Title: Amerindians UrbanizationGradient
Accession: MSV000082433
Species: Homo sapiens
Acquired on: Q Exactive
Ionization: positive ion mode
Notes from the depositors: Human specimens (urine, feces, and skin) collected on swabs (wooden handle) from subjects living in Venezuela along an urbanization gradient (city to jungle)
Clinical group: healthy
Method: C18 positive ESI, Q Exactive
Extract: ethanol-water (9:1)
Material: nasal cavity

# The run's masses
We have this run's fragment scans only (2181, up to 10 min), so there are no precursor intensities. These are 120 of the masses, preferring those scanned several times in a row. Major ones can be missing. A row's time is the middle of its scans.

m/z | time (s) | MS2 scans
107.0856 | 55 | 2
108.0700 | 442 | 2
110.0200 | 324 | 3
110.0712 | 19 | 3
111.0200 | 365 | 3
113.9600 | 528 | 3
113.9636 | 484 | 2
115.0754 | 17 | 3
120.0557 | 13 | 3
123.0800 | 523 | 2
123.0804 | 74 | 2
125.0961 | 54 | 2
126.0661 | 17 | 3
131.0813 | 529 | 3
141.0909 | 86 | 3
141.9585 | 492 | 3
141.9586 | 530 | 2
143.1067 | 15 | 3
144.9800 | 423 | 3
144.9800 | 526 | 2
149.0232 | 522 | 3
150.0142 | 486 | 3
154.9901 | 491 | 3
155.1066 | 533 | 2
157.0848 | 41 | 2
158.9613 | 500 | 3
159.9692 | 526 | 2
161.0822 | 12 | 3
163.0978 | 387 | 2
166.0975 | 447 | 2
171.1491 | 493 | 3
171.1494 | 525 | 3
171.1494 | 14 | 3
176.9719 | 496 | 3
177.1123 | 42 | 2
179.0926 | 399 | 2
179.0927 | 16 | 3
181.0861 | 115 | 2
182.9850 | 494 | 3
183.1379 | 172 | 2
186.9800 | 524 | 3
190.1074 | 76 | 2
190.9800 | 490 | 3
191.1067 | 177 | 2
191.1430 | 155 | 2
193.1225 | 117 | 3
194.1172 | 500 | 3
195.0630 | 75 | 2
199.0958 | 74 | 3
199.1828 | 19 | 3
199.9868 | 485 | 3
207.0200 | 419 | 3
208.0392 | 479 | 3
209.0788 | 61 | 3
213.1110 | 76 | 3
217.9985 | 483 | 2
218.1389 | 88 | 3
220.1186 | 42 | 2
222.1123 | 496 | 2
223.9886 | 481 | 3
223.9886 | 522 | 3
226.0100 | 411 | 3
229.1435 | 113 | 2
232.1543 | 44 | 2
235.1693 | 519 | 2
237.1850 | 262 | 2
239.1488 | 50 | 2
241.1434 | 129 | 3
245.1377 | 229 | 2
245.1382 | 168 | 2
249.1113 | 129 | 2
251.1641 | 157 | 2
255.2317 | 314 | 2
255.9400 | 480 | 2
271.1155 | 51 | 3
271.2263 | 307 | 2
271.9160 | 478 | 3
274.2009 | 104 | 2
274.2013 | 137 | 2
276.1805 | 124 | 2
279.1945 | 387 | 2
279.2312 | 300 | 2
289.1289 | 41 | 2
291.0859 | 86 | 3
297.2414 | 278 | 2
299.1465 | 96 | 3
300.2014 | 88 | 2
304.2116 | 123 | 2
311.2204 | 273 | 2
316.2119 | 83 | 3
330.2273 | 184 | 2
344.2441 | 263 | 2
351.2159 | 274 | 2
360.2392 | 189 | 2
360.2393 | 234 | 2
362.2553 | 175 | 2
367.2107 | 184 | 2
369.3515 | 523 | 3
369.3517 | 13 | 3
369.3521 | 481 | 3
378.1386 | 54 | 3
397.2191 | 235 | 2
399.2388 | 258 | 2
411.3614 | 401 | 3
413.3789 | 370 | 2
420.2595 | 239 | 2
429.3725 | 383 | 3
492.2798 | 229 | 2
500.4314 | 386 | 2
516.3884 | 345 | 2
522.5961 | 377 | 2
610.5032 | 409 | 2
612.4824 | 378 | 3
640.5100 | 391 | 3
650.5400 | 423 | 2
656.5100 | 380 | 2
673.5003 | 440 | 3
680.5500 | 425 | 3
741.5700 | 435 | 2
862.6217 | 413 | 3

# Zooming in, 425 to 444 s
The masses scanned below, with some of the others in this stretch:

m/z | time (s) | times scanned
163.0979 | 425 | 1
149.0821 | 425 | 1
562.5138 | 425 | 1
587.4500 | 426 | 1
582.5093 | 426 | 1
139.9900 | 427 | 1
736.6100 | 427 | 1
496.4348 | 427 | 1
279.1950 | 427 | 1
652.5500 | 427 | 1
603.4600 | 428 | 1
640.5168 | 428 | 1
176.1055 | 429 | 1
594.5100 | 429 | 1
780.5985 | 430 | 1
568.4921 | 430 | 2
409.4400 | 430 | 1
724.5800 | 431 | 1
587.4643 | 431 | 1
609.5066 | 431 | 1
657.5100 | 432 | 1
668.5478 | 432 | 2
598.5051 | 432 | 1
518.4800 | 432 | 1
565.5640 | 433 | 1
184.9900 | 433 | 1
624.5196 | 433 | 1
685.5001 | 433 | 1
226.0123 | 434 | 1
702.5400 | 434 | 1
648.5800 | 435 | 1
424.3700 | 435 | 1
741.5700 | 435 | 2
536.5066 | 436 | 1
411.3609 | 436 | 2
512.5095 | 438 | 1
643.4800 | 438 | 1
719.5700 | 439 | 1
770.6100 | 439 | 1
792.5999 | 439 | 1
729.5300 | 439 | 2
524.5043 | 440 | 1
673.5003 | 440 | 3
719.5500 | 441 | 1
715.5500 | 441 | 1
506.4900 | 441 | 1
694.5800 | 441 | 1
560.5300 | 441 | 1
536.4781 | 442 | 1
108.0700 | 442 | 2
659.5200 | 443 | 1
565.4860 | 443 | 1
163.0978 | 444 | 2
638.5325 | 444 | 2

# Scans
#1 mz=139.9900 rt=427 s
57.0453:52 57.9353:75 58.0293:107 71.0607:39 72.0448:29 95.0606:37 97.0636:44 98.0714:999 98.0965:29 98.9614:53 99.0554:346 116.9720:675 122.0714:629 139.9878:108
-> No confident formula. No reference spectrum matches.

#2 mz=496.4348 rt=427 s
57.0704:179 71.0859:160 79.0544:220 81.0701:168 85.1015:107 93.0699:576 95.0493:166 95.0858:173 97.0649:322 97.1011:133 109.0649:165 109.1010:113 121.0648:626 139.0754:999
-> Candidate ion formulas, none certain: C30H58NO4+ 0.81. Under C30H58NO4+: assigned ions: 139.0754 C8H11O2+, 121.0648 C8H9O+, 109.1010 C8H13+, 109.0649 C7H9O+, 97.1011 C7H13+, 97.0649 C6H9O+, 95.0858 C7H11+, 95.0493 C6H7O+, 93.0699 C7H9+, 85.1015 C6H13+, 81.0701 C6H9+, 79.0544 C6H7+, 71.0859 C5H11+, 57.0704 C4H9+. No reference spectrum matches.

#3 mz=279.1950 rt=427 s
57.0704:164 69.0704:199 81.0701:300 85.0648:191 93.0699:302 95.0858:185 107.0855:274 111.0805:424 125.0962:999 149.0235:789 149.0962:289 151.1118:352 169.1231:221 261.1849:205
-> Composition C17H27O3+; not identified further. Estimated probability 1.00.
Peaks:
  261.1849 C17H25O2+ (loss of H2O)
  169.1231 C10H17O2+
  151.1118 C10H15O+
  149.0962 C10H13O+
  111.0805 C7H11O+
  107.0855 C8H11+
  95.0858 C7H11+
  93.0699 C7H9+
  85.0648 C5H9O+
  81.0701 C6H9+
  69.0704 C5H9+
  57.0704 C4H9+

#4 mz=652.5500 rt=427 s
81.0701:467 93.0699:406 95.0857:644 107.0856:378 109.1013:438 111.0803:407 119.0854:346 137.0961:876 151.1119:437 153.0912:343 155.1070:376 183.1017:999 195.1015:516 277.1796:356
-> Ion formula probably C37H75NNaO6+. This ion alone may not settle the call. Estimated probability 0.82.
Peaks:
  277.1796 C17H25O3+
  195.1015 C11H15O3+
  183.1017 C10H15O3+
  155.1070 C9H15O2+
  153.0912 C9H13O2+
  151.1119 C10H15O+
  137.0961 C9H13O+
  119.0854 C9H11+
  111.0803 C7H11O+
  109.1013 C8H13+
  107.0856 C8H11+
  95.0857 C7H11+
  93.0699 C7H9+
  81.0701 C6H9+

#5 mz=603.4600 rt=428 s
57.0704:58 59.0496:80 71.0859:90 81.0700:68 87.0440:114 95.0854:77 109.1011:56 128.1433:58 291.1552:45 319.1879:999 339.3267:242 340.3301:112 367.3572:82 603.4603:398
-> C35H64NaO6+; most likely C35H64O6 as [M+Na]+. No structure assigned. This scan alone may not settle the call. Estimated probability 0.76.
Peaks:
  603.4603 C35H64NaO6+ (precursor)
  367.3572 C24H47O2+
  339.3267 C22H43O2+
  319.1879 C17H28NaO4+
  291.1552 C15H24NaO4+
  109.1011 C8H13+
  95.0854 C7H11+
  87.0440 C4H7O2+
  81.0700 C6H9+
  71.0859 C5H11+
  59.0496 C3H7O+
  57.0704 C4H9+

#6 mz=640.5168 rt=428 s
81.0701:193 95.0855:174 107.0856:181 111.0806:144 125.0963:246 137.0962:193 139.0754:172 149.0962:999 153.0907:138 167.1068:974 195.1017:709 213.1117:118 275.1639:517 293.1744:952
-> Ion formula probably C37H70NO7+. This ion alone may not settle the call. Estimated probability 0.74.
Peaks:
  293.1744 C17H25O4+
  275.1639 C17H23O3+
  213.1117 C11H17O4+
  195.1017 C11H15O3+
  167.1068 C10H15O2+
  153.0907 C9H13O2+
  149.0962 C10H13O+
  139.0754 C8H11O2+
  137.0962 C9H13O+
  111.0806 C7H11O+
  107.0856 C8H11+
  95.0855 C7H11+
  81.0701 C6H9+

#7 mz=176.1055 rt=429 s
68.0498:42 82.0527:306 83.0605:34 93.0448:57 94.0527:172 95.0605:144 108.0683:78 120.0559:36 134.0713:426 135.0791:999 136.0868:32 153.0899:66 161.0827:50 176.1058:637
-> No confident formula. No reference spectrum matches.

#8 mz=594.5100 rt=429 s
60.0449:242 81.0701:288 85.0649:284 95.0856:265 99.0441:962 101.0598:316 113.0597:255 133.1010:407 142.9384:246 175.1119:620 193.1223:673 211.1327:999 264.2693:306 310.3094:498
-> Ion formula probably C36H68NO5+. This scan alone may not settle the call. Estimated probability 0.65.
Peaks:
  310.3094 C20H40NO+
  264.2693 C18H34N+
  211.1327 C12H19O3+
  193.1223 C12H17O2+
  175.1119 C12H15O+
  113.0597 C6H9O2+
  101.0598 C5H9O2+
  99.0441 C5H7O2+
  95.0856 C7H11+
  85.0649 C5H9O+
  81.0701 C6H9+

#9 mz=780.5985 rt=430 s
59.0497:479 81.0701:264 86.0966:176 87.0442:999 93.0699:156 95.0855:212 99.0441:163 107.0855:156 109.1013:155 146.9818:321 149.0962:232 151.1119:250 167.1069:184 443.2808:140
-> Fragments with one fitting formula: 109.1013 C8H13+, 107.0855 C8H11+, 95.0855 C7H11+, 93.0699 C7H9+, 87.0442 C4H7O2+, 86.0966 C5H12N+, 81.0701 C6H9+, 59.0497 C3H7O+. No confident formula. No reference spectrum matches.

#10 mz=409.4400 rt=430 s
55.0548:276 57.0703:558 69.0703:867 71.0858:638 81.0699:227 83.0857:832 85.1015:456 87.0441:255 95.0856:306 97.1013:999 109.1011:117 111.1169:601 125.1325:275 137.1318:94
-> C28H57O+; most likely C28H56O as [M+H]+. No structure assigned. Estimated probability 0.85.
Peaks:
  137.1318 C10H17+
  125.1325 C9H17+
  111.1169 C8H15+
  109.1011 C8H13+
  97.1013 C7H13+
  95.0856 C7H11+
  85.1015 C6H13+
  83.0857 C6H11+
  81.0699 C6H9+
  71.0858 C5H11+
  69.0703 C5H9+
  57.0703 C4H9+
  55.0548 C4H7+

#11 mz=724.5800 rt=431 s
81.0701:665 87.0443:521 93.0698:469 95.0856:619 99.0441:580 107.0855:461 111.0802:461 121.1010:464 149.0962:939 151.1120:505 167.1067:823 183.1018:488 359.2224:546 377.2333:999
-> Fragments with one fitting formula: 107.0855 C8H11+, 95.0856 C7H11+, 93.0698 C7H9+, 87.0443 C4H7O2+, 81.0701 C6H9+. No confident formula. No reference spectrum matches.

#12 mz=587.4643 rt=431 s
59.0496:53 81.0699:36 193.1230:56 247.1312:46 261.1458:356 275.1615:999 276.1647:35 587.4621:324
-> Ion formula probably C35H64NaO5+. This ion alone may not settle the call. Estimated probability 0.69.
Peaks:
  587.4621 C35H64NaO5+ (precursor)
  275.1615 C15H24NaO3+
  261.1458 C14H22NaO3+
  247.1312 C13H20NaO3+
  193.1230 C12H17O2+
  59.0496 C3H7O+

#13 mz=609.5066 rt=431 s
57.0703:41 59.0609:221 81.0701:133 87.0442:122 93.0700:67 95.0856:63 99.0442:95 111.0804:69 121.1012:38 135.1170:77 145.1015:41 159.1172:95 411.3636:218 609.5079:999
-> Fragments with one fitting formula: 159.1172 C12H15+, 145.1015 C11H13+, 135.1170 C10H15+, 95.0856 C7H11+, 93.0700 C7H9+, 87.0442 C4H7O2+, 81.0701 C6H9+, 59.0609 C2H7N2+, 57.0703 C4H9+. No confident formula. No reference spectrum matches.

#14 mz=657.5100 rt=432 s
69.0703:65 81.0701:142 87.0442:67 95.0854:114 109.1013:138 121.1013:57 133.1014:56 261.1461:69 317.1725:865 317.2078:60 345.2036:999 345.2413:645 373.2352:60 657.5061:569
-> Ion formula probably C39H70NaO6+.
Peaks:
  657.5061 C39H70NaO6+ (precursor)
  373.2352 C21H34NaO4+
  345.2036 C19H30NaO4+
  317.2078 C18H30NaO3+
  317.1725 C17H26NaO4+
  261.1461 C14H22NaO3+
  109.1013 C8H13+
  95.0854 C7H11+
  87.0442 C4H7O2+
  81.0701 C6H9+
  69.0703 C5H9+

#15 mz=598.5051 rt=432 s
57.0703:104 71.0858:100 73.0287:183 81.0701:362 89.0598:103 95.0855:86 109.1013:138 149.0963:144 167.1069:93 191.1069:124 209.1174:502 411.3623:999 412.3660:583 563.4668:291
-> Elutes with scan 5, and the two masses fit one molecule, C35H64O6, as [M+Na]+ there and [M+NH4]+ here. Going by this scan only: Losses from the precursor: H2O + NH3 to 563.4668. Fragments with one fitting formula: 109.1013 C8H13+, 95.0855 C7H11+, 89.0598 C4H9O2+, 81.0701 C6H9+, 73.0287 C3H5O2+, 71.0858 C5H11+, 57.0703 C4H9+. No confident formula. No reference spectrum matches.

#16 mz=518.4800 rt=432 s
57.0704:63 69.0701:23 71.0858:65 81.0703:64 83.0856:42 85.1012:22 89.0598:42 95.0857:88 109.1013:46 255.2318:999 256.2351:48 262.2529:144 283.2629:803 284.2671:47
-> Fragments with one fitting formula: 95.0857 C7H11+, 81.0703 C6H9+, 71.0858 C5H11+, 57.0704 C4H9+. Candidate ion formulas, none certain: C30H64NO5+ 0.19. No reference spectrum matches.

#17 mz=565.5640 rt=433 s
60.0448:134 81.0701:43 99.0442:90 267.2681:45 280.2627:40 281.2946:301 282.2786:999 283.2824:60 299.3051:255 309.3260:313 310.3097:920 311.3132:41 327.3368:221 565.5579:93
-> Likely N-[2-(hexadecanoylamino)ethyl]octadecanamide, CCCCCCCCCCCCCCCCCC(=O)NCCNC(=O)CCCCCCCCCCCCCCC or a close isomer (C36H72N2O2, [M+H]+). Estimated probability 0.73. Likely class: Fatty Acyls.
Peaks:
  327.3368 C20H43N2O+
  310.3097 C20H40NO+
  309.3260 C20H41N2+
  299.3051 C18H39N2O+
  282.2786 C18H36NO+
  281.2946 C18H37N2+
  280.2627 C18H34NO+
  267.2681 C18H35O+
  99.0442 C5H7O2+
  81.0701 C6H9+
  60.0448 C2H6NO+

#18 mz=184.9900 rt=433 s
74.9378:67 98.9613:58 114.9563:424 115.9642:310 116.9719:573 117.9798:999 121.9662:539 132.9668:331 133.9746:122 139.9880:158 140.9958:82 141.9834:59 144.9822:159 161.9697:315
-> Reads as inorganic or metal-containing ion. Estimated probability 0.80.

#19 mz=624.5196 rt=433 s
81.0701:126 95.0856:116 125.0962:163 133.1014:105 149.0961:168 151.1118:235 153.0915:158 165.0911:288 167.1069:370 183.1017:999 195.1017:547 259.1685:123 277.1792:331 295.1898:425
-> Ion formula probably C37H70NO6+. Estimated probability 0.52.
Peaks:
  295.1898 C17H27O4+
  277.1792 C17H25O3+
  259.1685 C17H23O2+
  195.1017 C11H15O3+
  183.1017 C10H15O3+
  167.1069 C10H15O2+
  165.0911 C10H13O2+
  153.0915 C9H13O2+
  151.1118 C10H15O+
  149.0961 C10H13O+
  95.0856 C7H11+
  81.0701 C6H9+

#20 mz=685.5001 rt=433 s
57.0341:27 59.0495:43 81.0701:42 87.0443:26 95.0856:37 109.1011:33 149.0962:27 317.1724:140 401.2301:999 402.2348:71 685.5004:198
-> Candidate ion formulas, none certain: C40H70NaO7+ 0.16. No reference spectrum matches.

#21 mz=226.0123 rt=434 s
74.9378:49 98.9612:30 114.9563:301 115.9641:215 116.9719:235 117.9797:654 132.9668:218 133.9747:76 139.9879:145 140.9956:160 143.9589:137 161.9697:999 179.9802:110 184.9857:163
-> Reads as inorganic or metal-containing ion. Estimated probability 0.80.

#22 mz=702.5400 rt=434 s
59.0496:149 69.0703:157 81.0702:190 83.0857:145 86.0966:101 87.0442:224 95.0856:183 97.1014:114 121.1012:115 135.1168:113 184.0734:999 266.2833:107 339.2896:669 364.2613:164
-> Ion formula probably C39H77NO7P+. Estimated probability 0.50.
Peaks:
  339.2896 C21H39O3+
  266.2833 C18H36N+
  184.0734 C5H15NO4P+
  135.1168 C10H15+
  97.1014 C7H13+
  95.0856 C7H11+
  87.0442 C4H7O2+
  86.0966 C5H12N+
  83.0857 C6H11+
  81.0702 C6H9+
  69.0703 C5H9+
  59.0496 C3H7O+

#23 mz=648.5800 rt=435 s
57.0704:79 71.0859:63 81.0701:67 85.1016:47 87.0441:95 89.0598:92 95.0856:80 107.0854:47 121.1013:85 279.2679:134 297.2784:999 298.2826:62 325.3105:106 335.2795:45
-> Fragments with one fitting formula: 95.0856 C7H11+, 89.0598 C4H9O2+, 87.0441 C4H7O2+, 81.0701 C6H9+, 71.0859 C5H11+, 57.0704 C4H9+. Candidate ion formulas, none certain: C37H78NO7+ 0.12. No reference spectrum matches.

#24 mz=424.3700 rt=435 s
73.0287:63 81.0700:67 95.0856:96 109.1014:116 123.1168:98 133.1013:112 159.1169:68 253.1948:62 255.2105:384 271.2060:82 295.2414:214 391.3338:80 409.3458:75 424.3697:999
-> Fragments with one fitting formula: 159.1169 C12H15+, 123.1168 C9H15+, 109.1014 C8H13+, 95.0856 C7H11+, 81.0700 C6H9+, 73.0287 C3H5O2+. No confident formula. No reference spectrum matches.

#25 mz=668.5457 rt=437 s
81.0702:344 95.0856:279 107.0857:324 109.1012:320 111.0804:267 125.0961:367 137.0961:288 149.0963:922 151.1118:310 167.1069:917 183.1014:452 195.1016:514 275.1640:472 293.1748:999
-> Candidate ion formulas, none certain: C39H74NO7+ 0.57. Under C39H74NO7+: fragments: 293.1748 C17H25O4+, 275.1640 C17H23O3+, 195.1016 C11H15O3+, 183.1014 C10H15O3+, 167.1069 C10H15O2+, 151.1118 C10H15O+, 149.0963 C10H13O+, 137.0961 C9H13O+, 111.0804 C7H11O+, 109.1012 C8H13+, 107.0857 C8H11+, 95.0856 C7H11+, 81.0702 C6H9+. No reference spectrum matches.

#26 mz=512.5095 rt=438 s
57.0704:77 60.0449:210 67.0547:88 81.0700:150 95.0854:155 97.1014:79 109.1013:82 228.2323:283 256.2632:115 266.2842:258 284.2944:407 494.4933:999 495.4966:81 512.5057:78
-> Fragments with one fitting formula: 109.1013 C8H13+, 97.1014 C7H13+, 95.0854 C7H11+, 81.0700 C6H9+, 67.0547 C5H7+, 60.0449 C2H6NO+, 57.0704 C4H9+. No confident formula. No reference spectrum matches.

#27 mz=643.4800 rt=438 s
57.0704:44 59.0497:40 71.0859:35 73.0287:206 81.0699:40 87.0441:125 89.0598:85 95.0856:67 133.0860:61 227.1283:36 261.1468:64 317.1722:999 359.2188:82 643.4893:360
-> Ion formula probably C32H68NO11+. The selected precursor is its M+1 isotope peak.

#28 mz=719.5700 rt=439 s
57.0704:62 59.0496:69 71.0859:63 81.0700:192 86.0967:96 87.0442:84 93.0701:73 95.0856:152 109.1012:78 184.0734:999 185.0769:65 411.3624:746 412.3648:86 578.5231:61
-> C39H80N2O7P+; most likely C39H79N2O7P as [M+H]+. No structure assigned. This scan alone may not settle the call. Estimated probability 0.71.
Peaks:
  184.0734 C5H15NO4P+
  109.1012 C8H13+
  95.0856 C7H11+
  93.0701 C7H9+
  87.0442 C4H7O2+
  86.0967 C5H12N+
  81.0700 C6H9+
  71.0859 C5H11+
  59.0496 C3H7O+
  57.0704 C4H9+

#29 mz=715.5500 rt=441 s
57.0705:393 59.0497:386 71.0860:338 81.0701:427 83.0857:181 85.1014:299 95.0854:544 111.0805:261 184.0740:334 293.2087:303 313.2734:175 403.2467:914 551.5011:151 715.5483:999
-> Fragments with one fitting formula: 95.0854 C7H11+, 85.1014 C6H13+, 83.0857 C6H11+, 81.0701 C6H9+, 71.0860 C5H11+, 59.0497 C3H7O+, 57.0705 C4H9+. No confident formula. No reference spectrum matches.

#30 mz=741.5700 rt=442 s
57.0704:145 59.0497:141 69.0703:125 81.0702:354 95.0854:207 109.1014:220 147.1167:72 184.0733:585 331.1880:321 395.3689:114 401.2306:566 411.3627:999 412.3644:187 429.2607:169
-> Fragments with one fitting formula: 147.1167 C11H15+, 109.1014 C8H13+, 95.0854 C7H11+, 81.0702 C6H9+, 69.0703 C5H9+, 59.0497 C3H7O+, 57.0704 C4H9+. No confident formula. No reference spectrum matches.

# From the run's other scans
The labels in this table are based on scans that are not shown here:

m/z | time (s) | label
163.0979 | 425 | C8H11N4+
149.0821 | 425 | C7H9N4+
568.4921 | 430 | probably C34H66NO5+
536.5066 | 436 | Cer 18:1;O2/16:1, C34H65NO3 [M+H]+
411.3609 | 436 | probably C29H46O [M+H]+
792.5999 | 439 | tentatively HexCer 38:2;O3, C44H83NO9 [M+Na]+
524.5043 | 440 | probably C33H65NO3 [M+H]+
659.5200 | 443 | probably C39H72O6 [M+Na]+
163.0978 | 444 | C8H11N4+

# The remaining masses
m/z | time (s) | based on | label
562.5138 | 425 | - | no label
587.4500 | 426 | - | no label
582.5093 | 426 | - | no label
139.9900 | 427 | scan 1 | no label
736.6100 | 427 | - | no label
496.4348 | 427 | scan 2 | no label
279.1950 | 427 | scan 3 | C17H27O3+
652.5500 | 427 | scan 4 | tentatively C37H75NNaO6+
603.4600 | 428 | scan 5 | probably C35H64O6 [M+Na]+
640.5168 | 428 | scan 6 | tentatively C37H70NO7+
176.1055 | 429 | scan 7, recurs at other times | no label (perhaps background, or a peak's tail)
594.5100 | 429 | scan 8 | tentatively C36H68NO5+
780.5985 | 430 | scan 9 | no label
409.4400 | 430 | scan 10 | probably C28H56O [M+H]+
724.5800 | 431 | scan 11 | no label
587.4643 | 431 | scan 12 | tentatively C35H64NaO5+
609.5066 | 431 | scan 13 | no label
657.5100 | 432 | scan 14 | tentatively C39H70NaO6+
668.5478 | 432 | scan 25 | no label
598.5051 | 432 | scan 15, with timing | probably [M+NH4]+ of the molecule that gives 603.4600 (C35H64O6)
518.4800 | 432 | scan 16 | no label
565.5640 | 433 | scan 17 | likely N-[2-(hexadecanoylamino)ethyl]octadecanamide or an isomer, C36H72N2O2 [M+H]+, usually a lab contaminant
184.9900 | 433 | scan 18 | probably an inorganic or metal-containing ion
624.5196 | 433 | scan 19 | tentatively C37H70NO6+
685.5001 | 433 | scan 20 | no label
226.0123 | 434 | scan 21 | probably an inorganic or metal-containing ion
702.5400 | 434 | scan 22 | tentatively C39H77NO7P+
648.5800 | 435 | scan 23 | no label
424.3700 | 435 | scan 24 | no label
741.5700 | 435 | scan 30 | no label
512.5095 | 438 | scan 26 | no label
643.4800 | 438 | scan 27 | perhaps an isotope peak of C32H68NO11+
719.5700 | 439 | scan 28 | probably C39H79N2O7P [M+H]+
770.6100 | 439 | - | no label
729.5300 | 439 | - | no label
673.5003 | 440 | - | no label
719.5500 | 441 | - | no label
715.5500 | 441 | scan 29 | no label
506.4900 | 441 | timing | probably [M+H-H2O]+ of the molecule that gives 524.5043 (C33H65NO3)
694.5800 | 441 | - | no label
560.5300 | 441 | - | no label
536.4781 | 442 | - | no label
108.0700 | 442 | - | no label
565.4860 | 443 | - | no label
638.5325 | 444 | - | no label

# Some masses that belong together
- At 428 s, 2 masses probably come from one molecule, C35H64O6: 603.4600 [M+Na]+ and 598.5051 [M+NH4]+.
- At 440 s, 2 masses probably come from one molecule, C33H65NO3: 524.5043 [M+H]+ and 506.4900 [M+H-H2O]+.